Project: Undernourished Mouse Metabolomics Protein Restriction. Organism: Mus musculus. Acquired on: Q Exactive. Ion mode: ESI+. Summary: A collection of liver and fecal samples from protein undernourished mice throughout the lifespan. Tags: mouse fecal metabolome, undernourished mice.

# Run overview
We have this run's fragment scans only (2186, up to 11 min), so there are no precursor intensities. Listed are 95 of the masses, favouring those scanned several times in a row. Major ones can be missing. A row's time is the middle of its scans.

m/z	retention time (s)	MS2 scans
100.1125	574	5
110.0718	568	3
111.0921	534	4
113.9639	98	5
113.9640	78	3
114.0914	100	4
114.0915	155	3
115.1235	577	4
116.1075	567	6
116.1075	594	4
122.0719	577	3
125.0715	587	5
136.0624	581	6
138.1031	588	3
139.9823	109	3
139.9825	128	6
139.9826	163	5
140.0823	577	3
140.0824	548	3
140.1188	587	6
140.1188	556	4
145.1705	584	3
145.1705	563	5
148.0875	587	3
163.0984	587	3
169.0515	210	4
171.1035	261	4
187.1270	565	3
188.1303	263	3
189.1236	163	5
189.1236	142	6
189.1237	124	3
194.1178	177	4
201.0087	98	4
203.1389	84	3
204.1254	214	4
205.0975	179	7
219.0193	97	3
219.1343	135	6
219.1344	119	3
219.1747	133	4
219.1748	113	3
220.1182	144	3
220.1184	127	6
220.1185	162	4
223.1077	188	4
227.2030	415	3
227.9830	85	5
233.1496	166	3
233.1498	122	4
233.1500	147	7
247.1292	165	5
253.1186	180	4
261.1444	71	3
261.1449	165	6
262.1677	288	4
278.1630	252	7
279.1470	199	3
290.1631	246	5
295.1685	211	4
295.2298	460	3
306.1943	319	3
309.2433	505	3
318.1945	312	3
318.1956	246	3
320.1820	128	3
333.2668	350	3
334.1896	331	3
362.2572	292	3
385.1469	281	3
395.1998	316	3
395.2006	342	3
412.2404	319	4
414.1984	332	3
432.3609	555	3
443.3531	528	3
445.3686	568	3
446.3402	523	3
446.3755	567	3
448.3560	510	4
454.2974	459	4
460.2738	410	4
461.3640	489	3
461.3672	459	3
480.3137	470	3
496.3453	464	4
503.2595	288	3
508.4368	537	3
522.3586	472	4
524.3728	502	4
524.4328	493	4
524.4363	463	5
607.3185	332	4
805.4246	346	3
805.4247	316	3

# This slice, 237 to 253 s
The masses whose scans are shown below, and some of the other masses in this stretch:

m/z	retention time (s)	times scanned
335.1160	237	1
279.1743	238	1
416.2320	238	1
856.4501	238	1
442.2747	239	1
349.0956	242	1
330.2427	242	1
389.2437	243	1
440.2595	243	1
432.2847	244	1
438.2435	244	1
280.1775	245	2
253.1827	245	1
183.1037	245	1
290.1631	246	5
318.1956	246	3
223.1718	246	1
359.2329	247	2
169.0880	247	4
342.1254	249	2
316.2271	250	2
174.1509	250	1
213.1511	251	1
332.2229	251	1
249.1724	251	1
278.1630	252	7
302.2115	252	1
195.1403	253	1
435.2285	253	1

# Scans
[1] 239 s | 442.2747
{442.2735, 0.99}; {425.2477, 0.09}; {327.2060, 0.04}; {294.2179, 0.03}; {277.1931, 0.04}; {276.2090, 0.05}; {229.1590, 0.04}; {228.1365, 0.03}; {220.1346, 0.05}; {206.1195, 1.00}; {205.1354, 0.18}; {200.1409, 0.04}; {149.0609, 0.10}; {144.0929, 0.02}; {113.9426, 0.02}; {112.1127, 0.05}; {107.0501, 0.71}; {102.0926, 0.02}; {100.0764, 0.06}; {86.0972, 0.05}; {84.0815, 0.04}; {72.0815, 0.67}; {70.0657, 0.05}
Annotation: Ion C25H36N3O4+, likely [M+H]+ of C25H35N3O4; structure open. Likely class: Phenols.
Annotated peaks: 442.2735 C25H36N3O4+ (precursor) | 425.2477 C25H33N2O4+ (loss of NH3) | 276.2090 C16H26N3O+ | 220.1346 C13H18NO2+ | 206.1195 C12H16NO2+ | 205.1354 C12H17N2O+ | 149.0609 C9H9O2+ | 112.1127 C7H14N+ | 107.0501 C7H7O+ | 100.0764 C5H10NO+ | 86.0972 C5H12N+ | 72.0815 C4H10N+ | 70.0657 C4H8N+
Chance of each structure for C25H35N3O4 [M+H]+: NCCCCN(CCCNC(=O)CCc1ccc(O)cc1)C(=O)CCc1ccc(O)cc1 (in silico): 17% | O=C(CCc1ccc(O)cc1)NCCCCNCCCNC(=O)CCc1ccc(O)cc1 (in silico): 3% | something else: 80%

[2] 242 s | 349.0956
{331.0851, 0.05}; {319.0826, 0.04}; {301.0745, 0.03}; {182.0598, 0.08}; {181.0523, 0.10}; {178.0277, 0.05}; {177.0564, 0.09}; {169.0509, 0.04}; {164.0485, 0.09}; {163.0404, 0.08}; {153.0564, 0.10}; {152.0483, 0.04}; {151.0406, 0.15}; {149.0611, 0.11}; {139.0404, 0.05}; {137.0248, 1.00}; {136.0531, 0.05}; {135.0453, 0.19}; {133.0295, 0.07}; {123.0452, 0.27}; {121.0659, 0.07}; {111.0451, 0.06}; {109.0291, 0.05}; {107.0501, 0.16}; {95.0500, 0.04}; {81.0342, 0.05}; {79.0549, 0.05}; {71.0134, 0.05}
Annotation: Ion C17H17O8+, likely [M+H]+ of C17H16O8; structure open.
Annotated peaks: 331.0851 C17H15O7+ (loss of H2O) | 319.0826 C16H15O7+ (loss of CH2O) | 177.0564 C10H9O3+ | 169.0509 C8H9O4+ | 163.0404 C9H7O3+ | 153.0564 C8H9O3+ | 151.0406 C8H7O3+ | 149.0611 C9H9O2+ | 139.0404 C7H7O3+ | 137.0248 C7H5O3+ | 135.0453 C8H7O2+ | 133.0295 C8H5O2+ | 123.0452 C7H7O2+ | 121.0659 C8H9O+ | 111.0451 C6H7O2+ | 109.0291 C6H5O2+ | 107.0501 C7H7O+ | 95.0500 C6H7O+ | 81.0342 C5H5O+ | 79.0549 C6H7+ | 71.0134 C3H3O2+
Chance of each structure for C17H16O8 [M+H]+: COc1cc(C(=O)O)ccc1OC(CO)C(=O)c1ccc(O)c(O)c1 (in silico): 10% | crassifogenin C, O=C(c1ccc(O)c(O)c1)C(O)CC1(c2ccc(O)c(O)c2)OC1O: 5% | something else: 85%

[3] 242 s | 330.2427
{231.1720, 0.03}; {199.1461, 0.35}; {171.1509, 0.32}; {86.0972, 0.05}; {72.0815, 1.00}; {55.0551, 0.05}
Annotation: Ion C16H32N3O4+, likely [M+H]+ of C16H31N3O4; structure open. A better scan would help confirm this.
Annotated peaks: 199.1461 C10H19N2O2+ | 171.1509 C9H19N2O+ | 86.0972 C5H12N+ | 72.0815 C4H10N+ | 55.0551 C4H7+

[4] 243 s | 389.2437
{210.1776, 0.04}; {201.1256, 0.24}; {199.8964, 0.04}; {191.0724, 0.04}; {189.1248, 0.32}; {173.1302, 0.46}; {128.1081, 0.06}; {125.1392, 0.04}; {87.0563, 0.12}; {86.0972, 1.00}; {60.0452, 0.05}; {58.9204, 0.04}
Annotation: Ion C17H33N4O6+, likely [M+H]+ of C17H32N4O6; structure open. Likely class: Polypeptides.
Annotated peaks: 191.0724 C11H11O3+ | 189.1248 C8H17N2O3+ | 173.1302 C8H17N2O2+ | 128.1081 C7H14NO+ | 87.0563 C3H7N2O+ | 86.0972 C5H12N+ | 60.0452 C2H6NO+

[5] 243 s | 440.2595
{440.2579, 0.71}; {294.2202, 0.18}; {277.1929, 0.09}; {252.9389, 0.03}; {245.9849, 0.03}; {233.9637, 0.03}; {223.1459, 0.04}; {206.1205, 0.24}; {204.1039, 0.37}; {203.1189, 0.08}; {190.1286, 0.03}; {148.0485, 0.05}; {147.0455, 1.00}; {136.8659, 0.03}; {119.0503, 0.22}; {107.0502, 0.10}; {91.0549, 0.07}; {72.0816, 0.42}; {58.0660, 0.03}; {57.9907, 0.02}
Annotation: Ion formula probably C25H34N3O4+. A better scan would help confirm this.
Annotated peaks: 440.2579 C25H34N3O4+ (precursor) | 204.1039 C12H14NO2+ | 203.1189 C12H15N2O+ | 147.0455 C9H7O2+ | 119.0503 C8H7O+ | 107.0502 C7H7O+ | 91.0549 C7H7+ | 72.0816 C4H10N+

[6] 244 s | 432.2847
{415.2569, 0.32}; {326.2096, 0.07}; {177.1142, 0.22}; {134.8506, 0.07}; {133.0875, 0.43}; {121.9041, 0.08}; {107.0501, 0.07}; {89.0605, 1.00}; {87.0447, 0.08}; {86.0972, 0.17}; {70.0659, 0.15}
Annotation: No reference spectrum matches. No formula scored well. Neutral losses: NH3 to 415.2569. By mass alone: 89.0605 C4H9O2+, 87.0447 C4H7O2+, 86.0972 C5H12N+, 70.0659 C4H8N+. Possible markers: 89.0605 (polyethylene glycol unit), 86.0972 (leucine or isoleucine immonium).

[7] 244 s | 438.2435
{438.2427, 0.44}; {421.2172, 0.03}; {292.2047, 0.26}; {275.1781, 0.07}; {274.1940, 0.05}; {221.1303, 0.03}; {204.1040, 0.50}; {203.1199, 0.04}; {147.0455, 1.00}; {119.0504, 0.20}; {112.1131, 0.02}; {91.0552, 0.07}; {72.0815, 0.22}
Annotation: [M+H]+ of C25H31N3O4; best candidate, uncertain: Dicoumaroyl Spermidine, O=C(C=Cc1ccc(O)cc1)NCCCCNCCCNC(=O)C=Cc1ccc(O)cc1.
Annotated peaks: 438.2427 C25H32N3O4+ (precursor) | 274.1940 C16H24N3O+ | 204.1040 C12H14NO2+ | 203.1199 C12H15N2O+ | 147.0455 C9H7O2+ | 119.0504 C8H7O+ | 91.0552 C7H7+ | 72.0815 C4H10N+
Chance of each structure for C25H31N3O4 [M+H]+: Dicoumaroyl Spermidine, O=C(C=Cc1ccc(O)cc1)NCCCCNCCCNC(=O)C=Cc1ccc(O)cc1: 53% | O=C1CC(c2ccc(O)cc2)NCCCN(C(=O)C=Cc2ccc(O)cc2)CCCCN1: 9% | O=C1CC(c2ccc(O)cc2)NCCCCN(C(=O)C=Cc2ccc(O)cc2)CCCN1 (in silico): 3% | something else: 35%

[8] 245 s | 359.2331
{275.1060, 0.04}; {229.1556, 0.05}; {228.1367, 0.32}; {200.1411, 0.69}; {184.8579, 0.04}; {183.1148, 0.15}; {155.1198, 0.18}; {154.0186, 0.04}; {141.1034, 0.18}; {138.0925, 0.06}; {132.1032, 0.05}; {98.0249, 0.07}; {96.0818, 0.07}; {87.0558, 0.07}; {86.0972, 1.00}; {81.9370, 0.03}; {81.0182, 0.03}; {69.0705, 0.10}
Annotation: Ion C16H31N4O5+, likely [M+H]+ of C16H30N4O5; structure open. A better scan would help confirm this.
Annotated peaks: 229.1556 C11H21N2O3+ | 183.1148 C9H15N2O2+ | 155.1198 C8H15N2O+ | 141.1034 C7H13N2O+ | 138.0925 C8H12NO+ | 132.1032 C6H14NO2+ | 98.0249 C4H4NO2+ | 96.0818 C6H10N+ | 87.0558 C3H7N2O+ | 86.0972 C5H12N+ | 69.0705 C5H9+
Chance of each structure for C16H30N4O5 [M+H]+: Leu-Asn-Ile, CCC(C)C(NC(=O)C(CC(N)=O)NC(=O)C(N)CC(C)C)C(=O)O: 14% | Ile-Asn-Ile, CCC(C)C(N)C(=O)NC(CC(N)=O)C(=O)NC(C(=O)O)C(C)CC: 9% | Ile-Asn-Leu, CCC(C)C(N)C(=O)NC(CC(N)=O)C(=O)NC(CC(C)C)C(=O)O: 5% | Leu-Asn-Leu, CC(C)CC(N)C(=O)NC(CC(N)=O)C(=O)NC(CC(C)C)C(=O)O: 5% | something else: 67%

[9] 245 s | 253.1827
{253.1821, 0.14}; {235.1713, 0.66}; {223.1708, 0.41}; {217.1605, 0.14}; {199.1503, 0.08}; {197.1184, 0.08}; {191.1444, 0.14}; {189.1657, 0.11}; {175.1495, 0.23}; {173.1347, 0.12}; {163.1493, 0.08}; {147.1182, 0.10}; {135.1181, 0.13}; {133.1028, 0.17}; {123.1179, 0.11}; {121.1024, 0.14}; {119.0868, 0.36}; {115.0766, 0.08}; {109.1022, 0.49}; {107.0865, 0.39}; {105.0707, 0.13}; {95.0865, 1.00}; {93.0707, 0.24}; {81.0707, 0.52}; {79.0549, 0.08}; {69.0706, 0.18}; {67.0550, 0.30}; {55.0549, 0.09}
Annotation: Ion C15H25O3+, likely [M+H]+ of C15H24O3; structure open.
Annotated peaks: 253.1821 C15H25O3+ (precursor) | 235.1713 C15H23O2+ (loss of H2O) | 223.1708 C14H23O2+ (loss of CH2O) | 217.1605 C15H21O+ (loss of 2 H2O) | 199.1503 C15H19+ (loss of 3 H2O) | 197.1184 C11H17O3+ (loss of C4H8) | 191.1444 C13H19O+ (loss of C2H6O2) | 189.1657 C14H21+ (loss of CH2O2 + H2O) | 175.1495 C13H19+ (loss of C2H6O3) | 173.1347 C13H17+ | 163.1493 C12H19+ (loss of C3H6O3) | 147.1182 C11H15+ | 135.1181 C10H15+ | 133.1028 C10H13+ | 123.1179 C9H15+ | 121.1024 C9H13+ | 119.0868 C9H11+ | 115.0766 C6H11O2+ | 109.1022 C8H13+ | 107.0865 C8H11+ | 105.0707 C8H9+ | 95.0865 C7H11+ | 93.0707 C7H9+ | 81.0707 C6H9+ | 79.0549 C6H7+ | 69.0706 C5H9+ | 67.0550 C5H7+ | 55.0549 C4H7+

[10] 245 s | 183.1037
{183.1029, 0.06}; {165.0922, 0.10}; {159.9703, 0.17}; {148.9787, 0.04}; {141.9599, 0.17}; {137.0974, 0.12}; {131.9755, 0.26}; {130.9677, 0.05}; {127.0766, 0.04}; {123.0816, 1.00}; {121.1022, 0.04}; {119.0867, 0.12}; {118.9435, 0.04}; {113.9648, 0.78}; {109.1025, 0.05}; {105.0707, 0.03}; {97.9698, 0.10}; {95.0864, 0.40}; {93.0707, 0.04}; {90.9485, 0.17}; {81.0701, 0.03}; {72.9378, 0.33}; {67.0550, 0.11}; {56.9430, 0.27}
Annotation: Ion formula probably C10H15O3+. A better scan would help confirm this. Some main peaks are unassigned, so the spectrum may be mixed.

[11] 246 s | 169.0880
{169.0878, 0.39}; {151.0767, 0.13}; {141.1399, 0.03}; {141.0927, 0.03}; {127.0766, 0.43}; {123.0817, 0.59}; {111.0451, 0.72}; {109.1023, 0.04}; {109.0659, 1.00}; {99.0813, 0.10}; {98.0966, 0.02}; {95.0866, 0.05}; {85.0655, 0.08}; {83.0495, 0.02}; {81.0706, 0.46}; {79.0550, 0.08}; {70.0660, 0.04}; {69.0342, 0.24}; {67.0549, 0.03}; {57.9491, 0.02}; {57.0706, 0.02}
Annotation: The ion is C9H13O3+. A better scan would help confirm this.
Annotated peaks: 169.0878 C9H13O3+ (precursor) | 151.0767 C9H11O2+ (loss of H2O) | 127.0766 C7H11O2+ (loss of C2H2O) | 123.0817 C8H11O+ (loss of CH2O2) | 111.0451 C6H7O2+ (loss of C3H6O) | 109.0659 C7H9O+ (loss of C2H4O2) | 99.0813 C6H11O+ (loss of C3H2O2) | 95.0866 C7H11+ (loss of C2H2O3) | 85.0655 C5H9O+ (loss of C4H4O2) | 81.0706 C6H9+ (loss of C3H4O3) | 79.0550 C6H7+ (loss of C3H6O3) | 69.0342 C4H5O+

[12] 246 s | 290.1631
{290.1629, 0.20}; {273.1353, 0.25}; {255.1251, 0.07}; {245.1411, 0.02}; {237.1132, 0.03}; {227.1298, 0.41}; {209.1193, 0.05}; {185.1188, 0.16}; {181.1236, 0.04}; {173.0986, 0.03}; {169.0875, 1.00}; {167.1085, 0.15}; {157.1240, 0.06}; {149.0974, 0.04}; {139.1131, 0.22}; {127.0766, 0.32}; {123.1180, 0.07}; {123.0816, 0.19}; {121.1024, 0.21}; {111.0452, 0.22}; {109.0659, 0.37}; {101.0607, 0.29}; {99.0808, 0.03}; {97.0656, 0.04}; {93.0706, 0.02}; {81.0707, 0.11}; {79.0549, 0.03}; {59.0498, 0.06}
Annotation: Ion C13H24NO6+, likely [M+NH4]+ of C13H20O6; structure open. A better scan would help confirm this.
Annotated peaks: 290.1629 C13H24NO6+ (precursor) | 273.1353 C13H21O6+ (loss of NH3) | 255.1251 C13H19O5+ (loss of H2O + NH3) | 227.1298 C12H19O4+ (loss of CH5NO2) | 209.1193 C12H17O3+ | 185.1188 C10H17O3+ | 169.0875 C9H13O3+ | 167.1085 C10H15O2+ | 157.1240 C9H17O2+ | 139.1131 C9H15O+ | 127.0766 C7H11O2+ | 123.1180 C9H15+ | 123.0816 C8H11O+ | 121.1024 C9H13+ | 111.0452 C6H7O2+ | 109.0659 C7H9O+ | 101.0607 C5H9O2+ | 97.0656 C6H9O+ | 81.0707 C6H9+ | 59.0498 C3H7O+
Chance of each structure for C13H20O6 [M+NH4]+: 6,8-dioxotridecanedioic acid, O=C(O)CCCCC(=O)CC(=O)CCCCC(=O)O: 4% | CCC1CC(=O)OC(C)CC(=O)OC(C)CC(=O)O1: 3% | CC(C)(CC(=O)CC(=O)CC(C)(C)C(=O)O)C(=O)O (in silico): 3% | something else: 90%

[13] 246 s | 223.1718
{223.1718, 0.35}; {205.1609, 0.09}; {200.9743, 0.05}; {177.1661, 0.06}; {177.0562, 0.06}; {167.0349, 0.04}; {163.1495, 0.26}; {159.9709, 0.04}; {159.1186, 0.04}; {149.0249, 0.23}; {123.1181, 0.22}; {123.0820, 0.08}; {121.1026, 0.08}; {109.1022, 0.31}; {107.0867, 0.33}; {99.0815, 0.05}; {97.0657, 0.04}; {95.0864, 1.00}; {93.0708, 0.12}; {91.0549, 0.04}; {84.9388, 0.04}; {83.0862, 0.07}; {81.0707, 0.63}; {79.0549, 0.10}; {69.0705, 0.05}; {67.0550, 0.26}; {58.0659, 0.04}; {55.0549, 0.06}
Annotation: The ion is C14H23O2+.
Annotated peaks: 223.1718 C14H23O2+ (precursor) | 205.1609 C14H21O+ (loss of H2O) | 163.1495 C12H19+ (loss of C2H4O2) | 123.1181 C9H15+ | 123.0820 C8H11O+ | 121.1026 C9H13+ | 109.1022 C8H13+ | 107.0867 C8H11+ | 99.0815 C6H11O+ | 97.0657 C6H9O+ | 95.0864 C7H11+ | 93.0708 C7H9+ | 91.0549 C7H7+ | 83.0862 C6H11+ | 81.0707 C6H9+ | 79.0549 C6H7+ | 69.0705 C5H9+ | 67.0550 C5H7+ | 55.0549 C4H7+

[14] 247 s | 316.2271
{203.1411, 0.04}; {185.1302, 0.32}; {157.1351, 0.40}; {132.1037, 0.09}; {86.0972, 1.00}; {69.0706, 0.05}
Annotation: Ion C15H30N3O4+, likely [M+H]+ of C15H29N3O4; structure open.
Annotated peaks: 185.1302 C9H17N2O2+ | 157.1351 C8H17N2O+ | 132.1037 C6H14NO2+ | 86.0972 C5H12N+ | 69.0706 C5H9+

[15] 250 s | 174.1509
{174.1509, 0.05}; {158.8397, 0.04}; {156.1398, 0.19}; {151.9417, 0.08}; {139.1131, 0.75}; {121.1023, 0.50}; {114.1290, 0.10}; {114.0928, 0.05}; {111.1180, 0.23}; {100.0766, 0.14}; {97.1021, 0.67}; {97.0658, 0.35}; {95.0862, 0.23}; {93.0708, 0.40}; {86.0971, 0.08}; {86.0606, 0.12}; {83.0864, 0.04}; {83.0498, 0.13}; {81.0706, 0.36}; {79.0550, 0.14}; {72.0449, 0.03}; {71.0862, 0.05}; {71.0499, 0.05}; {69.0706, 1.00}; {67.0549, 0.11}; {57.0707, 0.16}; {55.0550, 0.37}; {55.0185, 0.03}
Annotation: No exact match. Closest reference: Allyl hexanoate, C=CCOC(=O)CCCCC ([M+H]+ 157.1223), shifted by +17.0265 (+H3N). (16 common, 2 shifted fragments) Ion formula C9H20NO2+. Likely change: ammonia added, most simply the ammonium adduct of the same compound. The formula is firmer than the structure.
Annotated peaks: 174.1509 C9H20NO2+ (precursor) | 156.1398 C9H18NO+ (loss of H2O) | 139.1131 C9H15O+ (loss of H2O + NH3) | 121.1023 C9H13+ (loss of 2 H2O + NH3) | 114.1290 C7H16N+ (loss of C2H4O2) | 114.0928 C6H12NO+ (loss of C3H8O) | 111.1180 C8H15+ (loss of CH5NO2) | 100.0766 C5H10NO+ (loss of C4H10O) | 97.1021 C7H13+ (loss of C2H7NO2) | 97.0658 C6H9O+ | 95.0862 C7H11+ | 93.0708 C7H9+ | 86.0971 C5H12N+ (loss of C4H8O2) | 86.0606 C4H8NO+ (loss of C5H12O) | 83.0864 C6H11+ (loss of C3H9NO2) | 83.0498 C5H7O+ | 81.0706 C6H9+ | 79.0550 C6H7+ | 72.0449 C3H6NO+ | 71.0862 C5H11+ | 71.0499 C4H7O+ | 69.0706 C5H9+ | 67.0549 C5H7+ | 57.0707 C4H9+ | 55.0550 C4H7+ | 55.0185 C3H3O+

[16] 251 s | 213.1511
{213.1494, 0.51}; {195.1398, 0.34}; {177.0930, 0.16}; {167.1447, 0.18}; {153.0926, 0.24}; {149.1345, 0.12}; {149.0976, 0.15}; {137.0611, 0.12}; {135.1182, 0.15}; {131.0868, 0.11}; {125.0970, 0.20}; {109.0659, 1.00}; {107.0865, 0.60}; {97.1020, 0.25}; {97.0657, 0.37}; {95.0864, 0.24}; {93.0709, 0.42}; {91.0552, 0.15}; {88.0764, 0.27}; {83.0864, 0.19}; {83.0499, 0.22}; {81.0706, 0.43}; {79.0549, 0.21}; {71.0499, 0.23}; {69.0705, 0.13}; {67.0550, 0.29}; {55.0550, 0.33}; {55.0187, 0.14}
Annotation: The ion is C12H21O3+. Possibly formed in the source.
Annotated peaks: 213.1494 C12H21O3+ (precursor) | 195.1398 C12H19O2+ (loss of H2O) | 167.1447 C11H19O+ (loss of CH2O2) | 153.0926 C9H13O2+ (loss of C3H8O) | 149.1345 C11H17+ (loss of CH2O2 + H2O) | 149.0976 C10H13O+ | 135.1182 C10H15+ (loss of C2H6O3) | 131.0868 C10H11+ | 125.0970 C8H13O+ (loss of C4H8O2) | 109.0659 C7H9O+ | 107.0865 C8H11+ | 97.1020 C7H13+ | 97.0657 C6H9O+ | 95.0864 C7H11+ | 93.0709 C7H9+ | 91.0552 C7H7+ | 83.0864 C6H11+ | 83.0499 C5H7O+ | 81.0706 C6H9+ | 79.0549 C6H7+ | 71.0499 C4H7O+ | 69.0705 C5H9+ | 67.0550 C5H7+ | 55.0550 C4H7+ | 55.0187 C3H3O+

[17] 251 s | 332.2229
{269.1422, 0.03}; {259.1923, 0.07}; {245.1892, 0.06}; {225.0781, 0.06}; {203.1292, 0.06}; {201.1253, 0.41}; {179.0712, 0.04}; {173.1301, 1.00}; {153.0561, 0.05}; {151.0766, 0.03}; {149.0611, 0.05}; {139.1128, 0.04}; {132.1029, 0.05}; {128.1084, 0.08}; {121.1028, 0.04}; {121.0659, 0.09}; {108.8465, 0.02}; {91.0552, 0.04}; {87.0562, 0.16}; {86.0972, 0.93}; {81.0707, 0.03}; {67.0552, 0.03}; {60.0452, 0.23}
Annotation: Ion C15H30N3O5+, likely [M+H]+ of C15H29N3O5; structure open. A better scan would help confirm this.
Annotated peaks: 259.1923 C14H27O4+ (loss of CH3N3O) | 201.1253 C9H17N2O3+ | 173.1301 C8H17N2O2+ | 153.0561 C8H9O3+ | 149.0611 C9H9O2+ | 139.1128 C9H15O+ | 132.1029 C6H14NO2+ | 128.1084 C7H14NO+ | 121.0659 C8H9O+ | 91.0552 C7H7+ | 87.0562 C3H7N2O+ | 86.0972 C5H12N+ | 60.0452 C2H6NO+
Chance of each structure for C15H29N3O5 [M+H]+: Ile-Ser-Ile, CCC(C)C(N)C(=O)NC(CO)C(=O)NC(C(=O)O)C(C)CC: 8% | Leu-Ser-Leu, CC(C)CC(N)C(=O)NC(CO)C(=O)NC(CC(C)C)C(=O)O: 4% | Ile-Ser-Leu, CCC(C)C(N)C(=O)NC(CO)C(=O)NC(CC(C)C)C(=O)O: 3% | Leu-Ser-Ile, CCC(C)C(NC(=O)C(CO)NC(=O)C(N)CC(C)C)C(=O)O: 3% | something else: 82%

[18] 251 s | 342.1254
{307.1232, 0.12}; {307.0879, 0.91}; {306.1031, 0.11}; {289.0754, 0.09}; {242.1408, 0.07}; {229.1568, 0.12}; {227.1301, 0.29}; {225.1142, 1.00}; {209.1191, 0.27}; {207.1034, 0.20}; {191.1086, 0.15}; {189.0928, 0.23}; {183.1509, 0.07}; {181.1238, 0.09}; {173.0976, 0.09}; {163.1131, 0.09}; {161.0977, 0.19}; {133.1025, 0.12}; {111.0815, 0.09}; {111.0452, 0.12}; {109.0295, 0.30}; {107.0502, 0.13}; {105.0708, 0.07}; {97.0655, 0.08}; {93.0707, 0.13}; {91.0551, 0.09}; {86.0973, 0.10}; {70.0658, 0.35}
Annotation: Ion formula probably C12H24NO8S+.
Annotated peaks: 307.0879 C12H19O7S+ (loss of H2O + NH3) | 306.1031 C12H20NO6S+ (loss of 2 H2O) | 289.0754 C12H17O6S+ (loss of 2 H2O + NH3) | 242.1408 C12H20NO4+ | 225.1142 C9H21O4S+ | 209.1191 C9H21O3S+ | 207.1034 C9H19O3S+ | 191.1086 C9H19O2S+ | 189.0928 C9H17O2S+ | 181.1238 C11H17O2+ | 173.0976 C12H13O+ | 163.1131 C11H15O+ | 161.0977 C11H13O+ | 133.1025 C10H13+ | 111.0815 C7H11O+ | 111.0452 C6H7O2+ | 109.0295 C6H5O2+ | 107.0502 C7H7O+ | 105.0708 C8H9+ | 97.0655 C6H9O+ | 93.0707 C7H9+ | 91.0551 C7H7+

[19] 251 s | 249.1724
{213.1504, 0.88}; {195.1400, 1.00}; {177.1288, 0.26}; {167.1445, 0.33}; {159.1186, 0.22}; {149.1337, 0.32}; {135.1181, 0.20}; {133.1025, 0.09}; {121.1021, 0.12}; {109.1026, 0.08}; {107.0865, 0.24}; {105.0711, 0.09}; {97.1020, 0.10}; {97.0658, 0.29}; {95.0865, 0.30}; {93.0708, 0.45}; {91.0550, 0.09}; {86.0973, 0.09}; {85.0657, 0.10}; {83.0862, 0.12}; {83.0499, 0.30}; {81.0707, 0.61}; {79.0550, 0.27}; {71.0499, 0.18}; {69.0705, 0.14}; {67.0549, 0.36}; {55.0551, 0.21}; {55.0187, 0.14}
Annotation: Ion C12H25O5+, likely [M+H]+ of C12H24O5; structure open.
Annotated peaks: 213.1504 C12H21O3+ (loss of 2 H2O) | 195.1400 C12H19O2+ (loss of 3 H2O) | 177.1288 C12H17O+ | 167.1445 C11H19O+ | 159.1186 C12H15+ | 149.1337 C11H17+ | 135.1181 C10H15+ | 133.1025 C10H13+ | 121.1021 C9H13+ | 109.1026 C8H13+ | 107.0865 C8H11+ | 105.0711 C8H9+ | 97.1020 C7H13+ | 97.0658 C6H9O+ | 95.0865 C7H11+ | 93.0708 C7H9+ | 91.0550 C7H7+ | 85.0657 C5H9O+ | 83.0862 C6H11+ | 83.0499 C5H7O+ | 81.0707 C6H9+ | 79.0550 C6H7+ | 71.0499 C4H7O+ | 69.0705 C5H9+ | 67.0549 C5H7+ | 55.0551 C4H7+ | 55.0187 C3H3O+
Chance of each structure for C12H24O5 [M+H]+: O=C(O)CCCCCCCCC(O)C(O)CO (in silico): 9% | O=C(O)CCCCCCCC(O)C(O)CCO (in silico): 3% | something else: 88%

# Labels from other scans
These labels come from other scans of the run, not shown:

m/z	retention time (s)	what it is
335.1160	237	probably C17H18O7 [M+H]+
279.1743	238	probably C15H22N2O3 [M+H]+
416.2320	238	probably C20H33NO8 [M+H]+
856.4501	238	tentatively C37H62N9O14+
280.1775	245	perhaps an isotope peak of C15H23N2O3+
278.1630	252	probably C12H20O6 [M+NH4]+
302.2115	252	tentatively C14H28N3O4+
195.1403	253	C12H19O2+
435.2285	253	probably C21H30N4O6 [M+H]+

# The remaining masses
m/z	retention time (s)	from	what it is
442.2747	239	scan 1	probably C25H35N3O4 [M+H]+
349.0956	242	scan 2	probably C17H16O8 [M+H]+
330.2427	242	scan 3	probably C16H31N3O4 [M+H]+
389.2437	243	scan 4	probably C17H32N4O6 [M+H]+
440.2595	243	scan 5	tentatively C25H34N3O4+
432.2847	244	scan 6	unknown
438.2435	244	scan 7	tentatively Dicoumaroyl Spermidine, C25H31N3O4 [M+H]+
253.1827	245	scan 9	probably C15H24O3 [M+H]+
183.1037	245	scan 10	tentatively C10H15O3+ (the spectrum may be mixed)
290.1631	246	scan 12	probably C13H20O6 [M+NH4]+
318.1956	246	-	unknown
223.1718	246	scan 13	C14H23O2+
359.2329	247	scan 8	probably C16H30N4O5 [M+H]+
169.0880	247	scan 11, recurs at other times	probably C9H13O3+ (perhaps background, or a peak's tail)
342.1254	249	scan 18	tentatively C12H24NO8S+
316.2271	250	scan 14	probably C15H29N3O4 [M+H]+
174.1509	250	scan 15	C9H20NO2+
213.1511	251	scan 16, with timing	probably [M+H-2H2O]+ of the molecule that gives 249.1724 (C12H24O5)
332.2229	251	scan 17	probably C15H29N3O5 [M+H]+
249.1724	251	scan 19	probably C12H24O5 [M+H]+

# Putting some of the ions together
- At 251 s, 2 masses probably come from one molecule, C12H24O5: 249.1724 [M+H]+ and 213.1511 [M+H-2H2O]+.